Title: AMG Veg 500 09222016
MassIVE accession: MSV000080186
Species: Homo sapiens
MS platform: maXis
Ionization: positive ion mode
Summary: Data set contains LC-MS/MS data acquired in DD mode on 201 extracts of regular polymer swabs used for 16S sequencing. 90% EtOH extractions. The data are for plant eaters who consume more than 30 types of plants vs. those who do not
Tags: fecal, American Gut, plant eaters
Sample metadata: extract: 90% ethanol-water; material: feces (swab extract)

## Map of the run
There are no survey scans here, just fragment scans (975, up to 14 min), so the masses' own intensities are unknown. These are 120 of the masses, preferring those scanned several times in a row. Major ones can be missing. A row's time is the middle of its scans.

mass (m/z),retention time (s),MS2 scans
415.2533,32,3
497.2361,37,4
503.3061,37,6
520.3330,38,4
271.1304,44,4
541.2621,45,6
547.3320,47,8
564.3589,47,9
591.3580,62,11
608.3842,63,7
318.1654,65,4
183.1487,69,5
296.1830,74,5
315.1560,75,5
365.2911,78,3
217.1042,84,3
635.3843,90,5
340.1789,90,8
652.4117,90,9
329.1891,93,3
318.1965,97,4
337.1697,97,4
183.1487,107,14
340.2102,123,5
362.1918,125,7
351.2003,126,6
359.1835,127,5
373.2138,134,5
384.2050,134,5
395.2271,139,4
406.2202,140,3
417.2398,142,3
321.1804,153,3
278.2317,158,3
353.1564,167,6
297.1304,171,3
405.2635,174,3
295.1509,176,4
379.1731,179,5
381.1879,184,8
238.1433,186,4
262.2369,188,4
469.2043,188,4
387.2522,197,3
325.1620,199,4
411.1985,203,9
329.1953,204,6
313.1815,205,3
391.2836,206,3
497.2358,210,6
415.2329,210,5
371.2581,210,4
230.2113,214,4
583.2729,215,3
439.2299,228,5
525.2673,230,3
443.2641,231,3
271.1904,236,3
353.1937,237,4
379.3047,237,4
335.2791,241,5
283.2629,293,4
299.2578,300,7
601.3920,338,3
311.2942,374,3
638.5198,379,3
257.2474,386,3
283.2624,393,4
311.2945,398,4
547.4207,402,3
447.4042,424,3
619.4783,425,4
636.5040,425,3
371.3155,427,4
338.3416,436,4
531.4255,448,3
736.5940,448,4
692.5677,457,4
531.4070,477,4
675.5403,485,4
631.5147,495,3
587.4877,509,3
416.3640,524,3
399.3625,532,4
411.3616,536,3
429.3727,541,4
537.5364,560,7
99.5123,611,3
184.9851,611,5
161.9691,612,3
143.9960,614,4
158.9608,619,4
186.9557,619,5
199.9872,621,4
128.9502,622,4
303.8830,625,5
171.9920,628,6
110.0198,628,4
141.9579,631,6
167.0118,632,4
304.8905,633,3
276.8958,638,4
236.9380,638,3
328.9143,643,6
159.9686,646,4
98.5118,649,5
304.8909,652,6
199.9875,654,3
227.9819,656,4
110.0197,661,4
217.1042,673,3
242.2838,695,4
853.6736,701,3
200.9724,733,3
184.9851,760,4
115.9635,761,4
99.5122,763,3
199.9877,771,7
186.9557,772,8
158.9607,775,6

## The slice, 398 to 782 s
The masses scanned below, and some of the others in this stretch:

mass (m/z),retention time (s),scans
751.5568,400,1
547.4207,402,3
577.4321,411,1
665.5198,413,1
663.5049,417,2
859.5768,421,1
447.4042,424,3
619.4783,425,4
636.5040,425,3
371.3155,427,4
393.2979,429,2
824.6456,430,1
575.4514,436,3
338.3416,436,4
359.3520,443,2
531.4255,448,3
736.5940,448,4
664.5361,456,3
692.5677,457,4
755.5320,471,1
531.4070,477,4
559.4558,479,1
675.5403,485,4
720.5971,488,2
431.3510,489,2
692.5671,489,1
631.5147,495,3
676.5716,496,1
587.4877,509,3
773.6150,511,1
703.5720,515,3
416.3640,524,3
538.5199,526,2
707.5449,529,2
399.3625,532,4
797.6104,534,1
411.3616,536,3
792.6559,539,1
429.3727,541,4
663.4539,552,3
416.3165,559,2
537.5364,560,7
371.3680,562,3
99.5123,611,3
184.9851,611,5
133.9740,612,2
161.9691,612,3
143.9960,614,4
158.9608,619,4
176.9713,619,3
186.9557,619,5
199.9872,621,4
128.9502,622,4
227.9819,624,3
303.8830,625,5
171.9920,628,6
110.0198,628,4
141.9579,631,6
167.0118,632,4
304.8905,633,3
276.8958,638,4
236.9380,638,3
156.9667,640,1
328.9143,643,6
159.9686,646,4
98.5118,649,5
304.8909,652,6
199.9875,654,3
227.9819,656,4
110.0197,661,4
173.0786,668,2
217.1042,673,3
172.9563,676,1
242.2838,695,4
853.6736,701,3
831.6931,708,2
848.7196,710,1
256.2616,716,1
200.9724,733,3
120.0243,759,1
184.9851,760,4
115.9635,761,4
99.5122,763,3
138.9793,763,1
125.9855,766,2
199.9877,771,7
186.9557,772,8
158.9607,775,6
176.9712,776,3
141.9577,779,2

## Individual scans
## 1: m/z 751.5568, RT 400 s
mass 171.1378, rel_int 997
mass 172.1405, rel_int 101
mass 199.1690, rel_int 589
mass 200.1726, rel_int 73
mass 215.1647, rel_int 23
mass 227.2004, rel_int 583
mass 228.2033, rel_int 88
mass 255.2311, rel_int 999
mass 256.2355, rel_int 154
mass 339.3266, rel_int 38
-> Best ion formula, uncertain: C40H79O12+.
Peak assignments: 171.1378 C10H19O2+; 199.1690 C12H23O2+; 227.2004 C14H27O2+; 255.2311 C16H31O2+
Possible structures for C40H78O12 [M+H]+ (probability): CCCCCCCCCCCCCC(=O)OCCOCCOCCOCCOCCOCCOCCOCCOCCOC(=O)CCCCCCC (in silico) 0.23; something else 0.77

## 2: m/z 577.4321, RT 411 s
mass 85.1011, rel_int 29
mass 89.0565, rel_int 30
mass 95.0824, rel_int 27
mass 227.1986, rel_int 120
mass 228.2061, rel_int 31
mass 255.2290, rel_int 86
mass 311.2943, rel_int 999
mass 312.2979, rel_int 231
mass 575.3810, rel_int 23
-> Best ion formula, uncertain: C31H61O9+.
Peak assignments: 227.1986 C14H27O2+; 311.2943 C20H39O2+

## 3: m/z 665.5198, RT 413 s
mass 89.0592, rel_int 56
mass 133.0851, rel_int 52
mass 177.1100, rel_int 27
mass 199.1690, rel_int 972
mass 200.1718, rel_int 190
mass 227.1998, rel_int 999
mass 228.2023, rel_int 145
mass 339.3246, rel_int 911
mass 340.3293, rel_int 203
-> The ion is C36H73O10+. Likely class: Fatty Acyls.
Peak assignments: 199.1690 C12H23O2+; 227.1998 C14H27O2+; 339.3246 C22H43O2+

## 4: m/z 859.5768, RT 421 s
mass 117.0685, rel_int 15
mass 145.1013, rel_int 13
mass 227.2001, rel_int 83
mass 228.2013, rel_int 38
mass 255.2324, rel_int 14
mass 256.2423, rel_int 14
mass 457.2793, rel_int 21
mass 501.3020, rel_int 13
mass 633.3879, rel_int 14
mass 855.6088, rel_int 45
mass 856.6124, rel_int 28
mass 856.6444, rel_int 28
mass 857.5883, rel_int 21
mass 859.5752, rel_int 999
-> Low-mass fragments fit 145.1013 C11H13+.

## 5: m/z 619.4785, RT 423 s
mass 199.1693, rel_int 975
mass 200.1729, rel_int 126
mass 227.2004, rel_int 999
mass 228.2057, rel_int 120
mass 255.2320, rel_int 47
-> [M+H]+ of C34H66O9; probably CCCCCCCCCCCC(=O)OCCOCCOCCOCCOCCOCCOC(=O)CCCCCCCCC or a near isomer.
Peak assignments: 199.1693 C12H23O2+; 227.2004 C14H27O2+; 255.2320 C16H31O2+

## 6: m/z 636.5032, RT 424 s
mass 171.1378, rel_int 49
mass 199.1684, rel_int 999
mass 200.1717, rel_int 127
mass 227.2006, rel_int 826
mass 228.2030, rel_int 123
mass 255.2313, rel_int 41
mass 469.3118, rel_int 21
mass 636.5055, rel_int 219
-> Elutes with scan 5, and the two masses fit one molecule, C34H66O9, as [M+H]+ there and [M+NH4]+ here. [M+NH4]+ of C34H66O9; probably CCCCCCCCCCCC(=O)OCCOCCOCCOCCOCCOCCOC(=O)CCCCCCCCC or a near isomer.
Peak assignments: 171.1378 C10H19O2+; 199.1684 C12H23O2+; 227.2006 C14H27O2+; 255.2313 C16H31O2+; 636.5055 C34H70NO9+ precursor

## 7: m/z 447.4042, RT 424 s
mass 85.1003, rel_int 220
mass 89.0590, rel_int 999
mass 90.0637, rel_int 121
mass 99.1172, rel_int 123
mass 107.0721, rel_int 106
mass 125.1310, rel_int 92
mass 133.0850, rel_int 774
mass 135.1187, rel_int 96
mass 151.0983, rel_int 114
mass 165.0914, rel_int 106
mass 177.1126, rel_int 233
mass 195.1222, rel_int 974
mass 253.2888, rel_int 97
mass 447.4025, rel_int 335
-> C26H55O5+; most likely C26H54O5 as [M+H]+. No structure assigned.
Peak assignments: 85.1003 C6H13+; 99.1172 C7H15+; 125.1310 C9H17+; 195.1222 C8H19O5+; 253.2888 C18H37+; 447.4025 C26H55O5+ precursor
Possible structures for C26H54O5 [M+H]+ (probability): 2-[2-[2-(2-octadecoxyethoxy)ethoxy]ethoxy]ethanol, CCCCCCCCCCCCCCCCCCOCCOCCOCCOCCO 0.49; something else 0.51

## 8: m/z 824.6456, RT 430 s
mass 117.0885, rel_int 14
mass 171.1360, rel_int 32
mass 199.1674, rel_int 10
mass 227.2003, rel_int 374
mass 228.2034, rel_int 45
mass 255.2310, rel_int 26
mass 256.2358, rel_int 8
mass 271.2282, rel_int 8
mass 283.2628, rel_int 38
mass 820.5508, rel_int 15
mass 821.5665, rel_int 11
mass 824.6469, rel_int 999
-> C44H90NO12+; most likely C44H86O12 as [M+NH4]+. No structure assigned.
Peak assignments: 227.2003 C14H27O2+; 255.2310 C16H31O2+; 283.2628 C18H35O2+; 824.6469 C44H90NO12+ precursor
Possible structures for C44H86O12 [M+NH4]+ (probability): CCCCCCCCCCCCCC(=O)OCCOCCOCCOCCOCCOCCOCCOCCOCCOC(=O)CCCCCCCCCCC (in silico) 0.19; something else 0.81

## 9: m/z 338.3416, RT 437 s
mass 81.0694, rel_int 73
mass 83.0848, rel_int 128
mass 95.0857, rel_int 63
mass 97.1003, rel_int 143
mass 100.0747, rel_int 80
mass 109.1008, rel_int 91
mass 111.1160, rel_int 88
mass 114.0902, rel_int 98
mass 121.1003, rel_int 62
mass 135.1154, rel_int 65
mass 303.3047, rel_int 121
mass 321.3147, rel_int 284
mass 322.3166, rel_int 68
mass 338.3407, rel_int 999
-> FA 22:1 amide, C22H43NO, [M+H]+ (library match).
Peak assignments: 81.0694 C6H9+; 83.0848 C6H11+; 95.0857 C7H11+; 97.1003 C7H13+; 100.0747 C5H10NO+; 109.1008 C8H13+; 111.1160 C8H15+; 114.0902 C6H12NO+; 121.1003 C9H13+; 135.1154 C10H15+; 303.3047 C22H39+; 321.3147 C22H41O+; 338.3407 C22H44NO+ precursor

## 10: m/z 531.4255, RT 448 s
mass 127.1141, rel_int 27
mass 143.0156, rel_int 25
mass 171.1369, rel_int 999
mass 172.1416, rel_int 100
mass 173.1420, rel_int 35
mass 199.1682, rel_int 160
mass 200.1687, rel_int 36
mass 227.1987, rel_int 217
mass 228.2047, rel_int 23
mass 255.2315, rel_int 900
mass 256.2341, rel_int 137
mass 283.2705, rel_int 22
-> Best ion formula, uncertain: C30H59O7+.
Peak assignments: 171.1369 C10H19O2+; 199.1682 C12H23O2+; 227.1987 C14H27O2+; 255.2315 C16H31O2+
Possible structures for C30H58O7 [M+H]+ (probability): CCCCCCCCCCCC(=O)OCCOCCOCCOCCOC(=O)CCCCCCCCC 0.48; something else 0.52

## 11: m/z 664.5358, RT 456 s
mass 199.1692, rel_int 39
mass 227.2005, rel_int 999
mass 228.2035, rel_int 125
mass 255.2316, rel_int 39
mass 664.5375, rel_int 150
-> C36H74NO9+; most likely C36H70O9 as [M+NH4]+. No structure assigned.
Peak assignments: 227.2005 C14H27O2+; 664.5375 C36H74NO9+ precursor

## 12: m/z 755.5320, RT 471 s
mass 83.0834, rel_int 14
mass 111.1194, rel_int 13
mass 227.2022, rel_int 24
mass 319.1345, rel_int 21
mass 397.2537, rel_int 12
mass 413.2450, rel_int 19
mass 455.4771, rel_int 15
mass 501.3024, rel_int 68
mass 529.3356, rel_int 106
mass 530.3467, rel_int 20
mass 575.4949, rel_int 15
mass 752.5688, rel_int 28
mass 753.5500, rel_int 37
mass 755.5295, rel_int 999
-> Tentatively the lipid PE 36:5 (C41H72NO8P, [M+NH4]+).

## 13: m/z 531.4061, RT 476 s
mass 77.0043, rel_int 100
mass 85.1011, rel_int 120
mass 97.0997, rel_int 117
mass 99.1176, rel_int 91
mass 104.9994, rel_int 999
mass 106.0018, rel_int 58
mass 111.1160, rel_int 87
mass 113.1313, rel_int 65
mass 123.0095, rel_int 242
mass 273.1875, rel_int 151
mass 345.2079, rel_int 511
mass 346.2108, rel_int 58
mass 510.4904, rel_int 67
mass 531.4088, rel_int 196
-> C30H58O5S, [M+H]+, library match (level 2). SMILES CCCCCCCCCCCCOC(=O)CCSCCC(=O)OCCCCCCC(O)CCCCC Branching and double-bond position are not determined by this spectrum.
Peak assignments: 77.0043 C2H5OS+; 85.1011 C6H13+; 104.9994 C3H5O2S+; 111.1160 C8H15+; 113.1313 C8H17+; 273.1875 C15H29O2S+; 345.2079 C18H33O4S+; 531.4088 C30H59O5S+ precursor

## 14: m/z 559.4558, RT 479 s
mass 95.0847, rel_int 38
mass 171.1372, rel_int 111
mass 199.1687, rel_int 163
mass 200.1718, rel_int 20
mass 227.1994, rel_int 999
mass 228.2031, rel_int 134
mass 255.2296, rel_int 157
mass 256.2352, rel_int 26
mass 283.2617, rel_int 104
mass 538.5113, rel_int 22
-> Best ion formula, uncertain: C32H63O7+.
Peak assignments: 171.1372 C10H19O2+; 199.1687 C12H23O2+; 227.1994 C14H27O2+; 255.2296 C16H31O2+; 283.2617 C18H35O2+
Possible structures for C32H62O7 [M+H]+ (probability): CCCCCCCCCCCC(=O)OCCOCCOCCOCCOC(=O)CCCCCCCCCCC 0.43; something else 0.57

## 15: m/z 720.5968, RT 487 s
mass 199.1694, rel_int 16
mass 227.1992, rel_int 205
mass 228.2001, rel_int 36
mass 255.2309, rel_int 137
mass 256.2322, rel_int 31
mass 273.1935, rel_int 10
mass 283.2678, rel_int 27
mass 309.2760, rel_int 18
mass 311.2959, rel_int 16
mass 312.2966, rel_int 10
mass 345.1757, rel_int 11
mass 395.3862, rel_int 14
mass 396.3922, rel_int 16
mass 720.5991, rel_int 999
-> Candidate ion formulas, none certain: C40H82NO9+, score 0.51. Top candidate: [M+H]+ of C40H81NO9. Assuming C40H82NO9+: assigned product ions: 395.3862 C26H51O2+, 309.2760 C20H37O2+, 255.2309 C16H31O2+, 227.1992 C14H27O2+, 199.1694 C12H23O2+.

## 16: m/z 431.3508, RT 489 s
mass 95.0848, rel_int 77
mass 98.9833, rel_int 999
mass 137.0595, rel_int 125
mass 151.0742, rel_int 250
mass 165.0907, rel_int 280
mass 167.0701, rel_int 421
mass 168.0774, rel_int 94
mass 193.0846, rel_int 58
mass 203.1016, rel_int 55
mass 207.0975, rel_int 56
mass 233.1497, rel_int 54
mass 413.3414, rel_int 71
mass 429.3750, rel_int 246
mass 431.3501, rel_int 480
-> Low-mass fragments fit 167.0701 C9H11O3+, 95.0848 C7H11+.

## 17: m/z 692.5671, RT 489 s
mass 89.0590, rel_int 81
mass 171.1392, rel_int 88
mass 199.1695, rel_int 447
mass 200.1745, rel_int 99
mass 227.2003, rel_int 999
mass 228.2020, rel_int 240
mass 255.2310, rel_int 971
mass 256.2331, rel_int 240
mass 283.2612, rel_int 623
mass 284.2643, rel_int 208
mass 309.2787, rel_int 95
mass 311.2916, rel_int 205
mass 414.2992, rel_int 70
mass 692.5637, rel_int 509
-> C38H78NO9+; most likely C38H74O9 as [M+NH4]+. No structure assigned.
Peak assignments: 199.1695 C12H23O2+; 227.2003 C14H27O2+; 255.2310 C16H31O2+; 283.2612 C18H35O2+; 309.2787 C20H37O2+; 311.2916 C20H39O2+; 692.5637 C38H78NO9+ precursor
Possible structures for C38H74O9 [M+NH4]+ (probability): CCCCCCCCCCCCCC(=O)OCCOCCOCCOCCOCCOCCOC(=O)CCCCCCCCCCC (in silico) 0.22; something else 0.78

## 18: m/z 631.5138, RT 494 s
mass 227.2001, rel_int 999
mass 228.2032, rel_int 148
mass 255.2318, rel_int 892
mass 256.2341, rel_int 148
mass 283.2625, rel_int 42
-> Candidate ion formulas, none certain: C36H71O8+, score 0.71. Top candidate: [M+H]+ of C36H70O8. Assuming C36H71O8+: peaks explained: 283.2625 C18H35O2+, 255.2318 C16H31O2+, 227.2001 C14H27O2+.

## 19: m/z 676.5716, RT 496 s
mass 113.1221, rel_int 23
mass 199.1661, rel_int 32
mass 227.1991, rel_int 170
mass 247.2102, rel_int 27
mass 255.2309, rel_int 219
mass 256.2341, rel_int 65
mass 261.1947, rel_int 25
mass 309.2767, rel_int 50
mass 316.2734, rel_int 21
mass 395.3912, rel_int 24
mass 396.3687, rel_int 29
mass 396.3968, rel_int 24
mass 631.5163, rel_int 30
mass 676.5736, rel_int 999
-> Unassigned.

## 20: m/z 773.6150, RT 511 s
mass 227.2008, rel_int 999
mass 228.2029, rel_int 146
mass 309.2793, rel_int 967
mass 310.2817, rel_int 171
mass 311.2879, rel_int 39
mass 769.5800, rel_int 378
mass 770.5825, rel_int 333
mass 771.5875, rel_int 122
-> Best ion formula, uncertain: C44H85O10+.

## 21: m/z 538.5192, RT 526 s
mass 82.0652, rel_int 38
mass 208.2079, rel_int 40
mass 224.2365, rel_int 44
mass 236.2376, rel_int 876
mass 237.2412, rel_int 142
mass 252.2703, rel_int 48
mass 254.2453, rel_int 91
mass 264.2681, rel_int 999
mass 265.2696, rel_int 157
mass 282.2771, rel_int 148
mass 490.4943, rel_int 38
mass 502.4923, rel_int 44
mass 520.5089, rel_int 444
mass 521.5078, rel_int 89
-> Level 3: Cer 34:1;O2 | C34H67NO3 | [M+H]+. Sum composition; the individual chains are not resolved.
Peak assignments: 224.2365 C15H30N+; 236.2376 C16H30N+; 264.2681 C18H34N+; 282.2771 C18H36NO+; 520.5089 C34H66NO2+

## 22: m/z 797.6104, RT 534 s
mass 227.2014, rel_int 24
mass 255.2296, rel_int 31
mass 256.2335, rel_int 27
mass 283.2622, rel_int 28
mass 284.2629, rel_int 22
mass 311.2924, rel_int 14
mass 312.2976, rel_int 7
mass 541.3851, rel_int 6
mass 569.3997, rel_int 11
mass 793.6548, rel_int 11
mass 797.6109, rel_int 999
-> Best ion formula, uncertain: C44H86NaO10+. Another ion of the same compound would help confirm this.

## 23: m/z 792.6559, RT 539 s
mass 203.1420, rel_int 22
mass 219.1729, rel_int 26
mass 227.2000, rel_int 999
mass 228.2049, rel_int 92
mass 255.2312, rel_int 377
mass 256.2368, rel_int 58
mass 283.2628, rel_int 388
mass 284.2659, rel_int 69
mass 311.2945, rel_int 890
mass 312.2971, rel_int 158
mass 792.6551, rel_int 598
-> Tentatively CCCCCCCCCCCCCCCCCC(=O)OCCOCCOCCOCCOCCOCCOCCOC(=O)CCCCCCCCCCC or a related isomer (C44H86O10, [M+NH4]+). Likely class: Glycerolipids.
Peak assignments: 227.2000 C14H27O2+; 255.2312 C16H31O2+; 283.2628 C18H35O2+; 311.2945 C20H39O2+; 792.6551 C44H90NO10+ precursor

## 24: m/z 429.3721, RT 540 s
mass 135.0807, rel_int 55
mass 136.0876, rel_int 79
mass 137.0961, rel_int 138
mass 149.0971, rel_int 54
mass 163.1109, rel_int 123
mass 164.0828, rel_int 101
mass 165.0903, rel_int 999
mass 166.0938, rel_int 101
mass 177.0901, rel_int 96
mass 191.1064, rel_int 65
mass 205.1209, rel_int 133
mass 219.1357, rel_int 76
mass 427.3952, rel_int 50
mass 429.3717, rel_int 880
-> The ion is C29H49O2+.
Peak assignments: 135.0807 C9H11O+; 137.0961 C9H13O+; 163.1109 C11H15O+; 164.0828 C10H12O2+•; 165.0903 C10H13O2+; 177.0901 C11H13O2+; 191.1064 C12H15O2+; 205.1209 C13H17O2+; 429.3717 C29H49O2+ precursor

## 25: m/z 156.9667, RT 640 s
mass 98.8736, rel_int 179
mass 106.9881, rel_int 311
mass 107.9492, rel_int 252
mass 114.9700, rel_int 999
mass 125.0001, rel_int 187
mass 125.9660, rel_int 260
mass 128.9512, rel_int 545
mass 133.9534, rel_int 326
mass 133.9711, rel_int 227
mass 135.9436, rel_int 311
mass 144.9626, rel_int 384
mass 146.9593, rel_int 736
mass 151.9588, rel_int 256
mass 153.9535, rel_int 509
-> Likely inorganic or metal-containing ion.

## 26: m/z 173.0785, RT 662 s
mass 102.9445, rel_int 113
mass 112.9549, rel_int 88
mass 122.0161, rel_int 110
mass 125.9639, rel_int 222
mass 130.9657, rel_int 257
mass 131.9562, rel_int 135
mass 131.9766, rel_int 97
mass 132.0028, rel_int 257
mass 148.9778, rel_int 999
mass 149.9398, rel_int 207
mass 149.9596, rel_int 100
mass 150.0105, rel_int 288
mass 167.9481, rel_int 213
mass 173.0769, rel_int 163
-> Likely inorganic or metal-containing ion. This scan alone may not settle the call.

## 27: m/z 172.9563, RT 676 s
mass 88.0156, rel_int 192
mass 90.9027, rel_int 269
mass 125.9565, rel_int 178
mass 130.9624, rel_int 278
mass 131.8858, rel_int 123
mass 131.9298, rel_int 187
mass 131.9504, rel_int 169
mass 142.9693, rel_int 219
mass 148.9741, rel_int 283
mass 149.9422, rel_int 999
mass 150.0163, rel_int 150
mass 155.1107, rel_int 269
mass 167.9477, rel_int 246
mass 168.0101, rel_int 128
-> Likely inorganic or metal-containing ion.

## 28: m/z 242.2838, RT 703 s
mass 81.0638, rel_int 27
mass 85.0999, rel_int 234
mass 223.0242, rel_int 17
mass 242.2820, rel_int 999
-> The ion is C16H36N+. Likely class: Organonitrogen compounds.
Peak assignments: 85.0999 C6H13+; 242.2820 C16H36N+ precursor

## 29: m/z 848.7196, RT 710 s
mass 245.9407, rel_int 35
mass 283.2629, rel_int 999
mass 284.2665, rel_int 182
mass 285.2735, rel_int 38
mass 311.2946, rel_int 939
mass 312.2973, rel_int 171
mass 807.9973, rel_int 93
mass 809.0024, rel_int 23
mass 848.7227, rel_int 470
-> Tentatively CCCCCCCCCCCCCCCCCC(=O)OCCOCCOCCOCCOCCOCCOCCOC(=O)CCCCCCCCCCCCCCC or a related isomer (C48H94O10, [M+NH4]+). Likely class: Glycerolipids.
Peak assignments: 283.2629 C18H35O2+; 311.2946 C20H39O2+; 848.7227 C48H98NO10+ precursor
Possible structures for C48H94O10 [M+NH4]+ (probability): CCCCCCCCCCCCCCCCCC(=O)OCCOCCOCCOCCOCCOCCOCCOC(=O)CCCCCCCCCCCCCCC 0.49; something else 0.51

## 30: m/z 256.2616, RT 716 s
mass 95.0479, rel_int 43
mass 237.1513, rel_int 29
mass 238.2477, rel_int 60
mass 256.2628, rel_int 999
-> Best ion formula, uncertain: C16H34NO+. This scan alone may not settle the call.

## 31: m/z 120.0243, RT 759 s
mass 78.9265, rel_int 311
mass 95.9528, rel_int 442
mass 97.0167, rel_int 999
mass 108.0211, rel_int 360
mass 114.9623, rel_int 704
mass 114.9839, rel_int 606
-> Likely inorganic or metal-containing ion.

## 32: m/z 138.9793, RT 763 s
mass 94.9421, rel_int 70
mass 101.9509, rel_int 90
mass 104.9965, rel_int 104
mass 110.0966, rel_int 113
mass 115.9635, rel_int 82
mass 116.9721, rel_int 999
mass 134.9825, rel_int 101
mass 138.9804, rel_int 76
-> Likely inorganic or metal-containing ion.

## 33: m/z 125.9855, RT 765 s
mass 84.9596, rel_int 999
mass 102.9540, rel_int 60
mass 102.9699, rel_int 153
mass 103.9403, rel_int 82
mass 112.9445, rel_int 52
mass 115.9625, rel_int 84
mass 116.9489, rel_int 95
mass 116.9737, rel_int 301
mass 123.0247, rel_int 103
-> Likely inorganic or metal-containing ion.

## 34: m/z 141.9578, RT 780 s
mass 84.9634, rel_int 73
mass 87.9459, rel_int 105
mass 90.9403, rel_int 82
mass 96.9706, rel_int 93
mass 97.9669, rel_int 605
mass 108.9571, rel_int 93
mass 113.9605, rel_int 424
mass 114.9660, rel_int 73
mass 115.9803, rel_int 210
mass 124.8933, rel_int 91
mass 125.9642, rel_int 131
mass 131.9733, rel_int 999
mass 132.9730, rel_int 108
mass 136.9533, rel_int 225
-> Likely inorganic or metal-containing ion.

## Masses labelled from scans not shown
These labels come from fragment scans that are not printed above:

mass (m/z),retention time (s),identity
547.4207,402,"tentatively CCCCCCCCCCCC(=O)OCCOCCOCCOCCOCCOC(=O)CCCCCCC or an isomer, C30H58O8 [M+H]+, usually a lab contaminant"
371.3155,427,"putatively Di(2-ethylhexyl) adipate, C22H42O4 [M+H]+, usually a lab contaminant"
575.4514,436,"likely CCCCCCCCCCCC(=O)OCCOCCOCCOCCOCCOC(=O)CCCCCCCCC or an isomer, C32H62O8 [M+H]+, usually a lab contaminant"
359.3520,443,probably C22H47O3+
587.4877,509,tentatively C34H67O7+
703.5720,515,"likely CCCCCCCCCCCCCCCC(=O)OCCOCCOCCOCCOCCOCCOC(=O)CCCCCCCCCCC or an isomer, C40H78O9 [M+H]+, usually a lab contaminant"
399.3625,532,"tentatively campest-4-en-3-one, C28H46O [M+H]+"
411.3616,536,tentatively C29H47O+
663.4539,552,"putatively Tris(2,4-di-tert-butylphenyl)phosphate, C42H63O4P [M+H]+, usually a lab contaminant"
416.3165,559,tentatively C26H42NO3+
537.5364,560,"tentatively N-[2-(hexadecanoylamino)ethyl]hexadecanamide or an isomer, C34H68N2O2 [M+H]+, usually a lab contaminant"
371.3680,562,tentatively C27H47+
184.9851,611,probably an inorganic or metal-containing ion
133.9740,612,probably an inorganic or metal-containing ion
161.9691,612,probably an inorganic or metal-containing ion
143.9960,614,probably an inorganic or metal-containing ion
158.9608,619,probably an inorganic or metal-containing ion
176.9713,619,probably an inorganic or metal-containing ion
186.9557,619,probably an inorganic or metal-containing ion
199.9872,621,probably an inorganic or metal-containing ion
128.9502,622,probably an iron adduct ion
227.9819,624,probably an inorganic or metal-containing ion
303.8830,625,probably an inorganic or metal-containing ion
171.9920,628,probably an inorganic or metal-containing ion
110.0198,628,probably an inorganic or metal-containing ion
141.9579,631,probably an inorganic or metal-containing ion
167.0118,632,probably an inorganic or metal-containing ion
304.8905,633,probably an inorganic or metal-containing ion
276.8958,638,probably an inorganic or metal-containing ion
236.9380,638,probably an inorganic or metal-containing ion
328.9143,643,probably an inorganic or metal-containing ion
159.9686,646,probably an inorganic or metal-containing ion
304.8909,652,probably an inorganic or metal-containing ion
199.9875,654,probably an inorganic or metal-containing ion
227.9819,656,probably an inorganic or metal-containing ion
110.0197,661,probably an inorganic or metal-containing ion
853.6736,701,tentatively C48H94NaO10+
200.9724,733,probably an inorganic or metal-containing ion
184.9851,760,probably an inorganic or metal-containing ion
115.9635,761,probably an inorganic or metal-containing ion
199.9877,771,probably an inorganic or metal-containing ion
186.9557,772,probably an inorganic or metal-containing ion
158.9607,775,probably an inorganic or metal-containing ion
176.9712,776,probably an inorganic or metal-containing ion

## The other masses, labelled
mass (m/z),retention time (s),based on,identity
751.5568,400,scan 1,"tentatively C40H79O12+, in a PEG-type series, so probably a contaminant"
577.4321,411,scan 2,tentatively C31H61O9+
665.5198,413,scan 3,C36H73O10+
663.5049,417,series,"probably a PEG-type polymer or detergent, one of a series 44.026 Da apart in neutral mass"
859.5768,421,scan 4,unknown
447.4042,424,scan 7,probably C26H54O5 [M+H]+
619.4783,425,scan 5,"likely CCCCCCCCCCCC(=O)OCCOCCOCCOCCOCCOCCOC(=O)CCCCCCCCC or an isomer, C34H66O9 [M+H]+, usually a lab contaminant"
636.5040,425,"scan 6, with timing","probably [M+NH4]+ of the molecule that gives 619.4783 (C34H66O9), usually a lab contaminant"
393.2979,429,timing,"probably [M+Na]+ of the molecule that gives 371.3155 (putatively Di(2-ethylhexyl) adipate), usually a lab contaminant"
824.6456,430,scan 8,probably C44H86O12 [M+NH4]+
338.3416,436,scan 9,"putatively FA 22:1 amide, C22H43NO [M+H]+, usually a lab contaminant"
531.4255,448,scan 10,"tentatively C30H59O7+, in a PEG-type series, so probably a contaminant"
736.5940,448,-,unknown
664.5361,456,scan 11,probably C36H70O9 [M+NH4]+
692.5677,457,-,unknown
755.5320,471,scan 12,"tentatively PE 36:5, C41H72NO8P [M+NH4]+"
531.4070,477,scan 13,"putatively CCCCCCCCCCCCOC(=O)CCSCCC(=O)OCCCCCCC(O)CCCCC or an isomer, C30H58O5S [M+H]+, usually a lab contaminant"
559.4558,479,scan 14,tentatively C32H63O7+
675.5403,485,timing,probably [M+H]+ of the molecule that gives 692.5671 (C38H74O9)
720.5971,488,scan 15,unknown
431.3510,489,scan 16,unknown
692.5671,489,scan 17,probably C38H74O9 [M+NH4]+
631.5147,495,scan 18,unknown
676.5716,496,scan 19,unknown
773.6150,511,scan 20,tentatively C44H85O10+
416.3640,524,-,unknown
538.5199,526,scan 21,"Cer 34:1;O2, C34H67NO3 [M+H]+"
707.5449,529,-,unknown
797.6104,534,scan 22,tentatively C44H86NaO10+
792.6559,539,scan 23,"tentatively CCCCCCCCCCCCCCCCCC(=O)OCCOCCOCCOCCOCCOCCOCCOC(=O)CCCCCCCCCCC or an isomer, C44H86O10 [M+NH4]+, usually a lab contaminant"
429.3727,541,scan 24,C29H49O2+
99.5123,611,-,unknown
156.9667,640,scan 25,probably an inorganic or metal-containing ion
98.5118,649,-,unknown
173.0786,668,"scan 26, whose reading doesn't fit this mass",unknown
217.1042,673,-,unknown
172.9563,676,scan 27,probably an inorganic or metal-containing ion
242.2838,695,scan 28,C16H36N+
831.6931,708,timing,"probably [M+H]+ of the molecule that gives 848.7196 (C48H94O10), usually a lab contaminant"
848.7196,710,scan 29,"tentatively CCCCCCCCCCCCCCCCCC(=O)OCCOCCOCCOCCOCCOCCOCCOC(=O)CCCCCCCCCCCCCCC or an isomer, C48H94O10 [M+NH4]+, usually a lab contaminant"
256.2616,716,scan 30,tentatively C16H34NO+
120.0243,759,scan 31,probably an inorganic or metal-containing ion
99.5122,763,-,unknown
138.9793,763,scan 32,probably an inorganic or metal-containing ion
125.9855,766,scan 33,probably an inorganic or metal-containing ion
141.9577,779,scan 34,probably an inorganic or metal-containing ion

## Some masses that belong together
- At 425 s, 2 masses probably come from one molecule, likely CCCCCCCCCCCC(=O)OCCOCCOCCOCCOCCOCCOC(=O)CCCCCCCCC or an isomer (C34H66O9), usually a lab contaminant: 619.4783 [M+H]+ and 636.5040 [M+NH4]+.
- At 427 s, 2 masses probably come from one molecule, putatively Di(2-ethylhexyl) adipate (C22H42O4), usually a lab contaminant: 371.3155 [M+H]+ and 393.2979 [M+Na]+.
- At 489 s, 2 masses probably come from one molecule, C38H74O9: 692.5671 [M+NH4]+ and 675.5403 [M+H]+.
- At 710 s, 2 masses probably come from one molecule, tentatively CCCCCCCCCCCCCCCCCC(=O)OCCOCCOCCOCCOCCOCCOCCOC(=O)CCCCCCCCCCCCCCC or an isomer (C48H94O10), usually a lab contaminant: 848.7196 [M+NH4]+ and 831.6931 [M+H]+.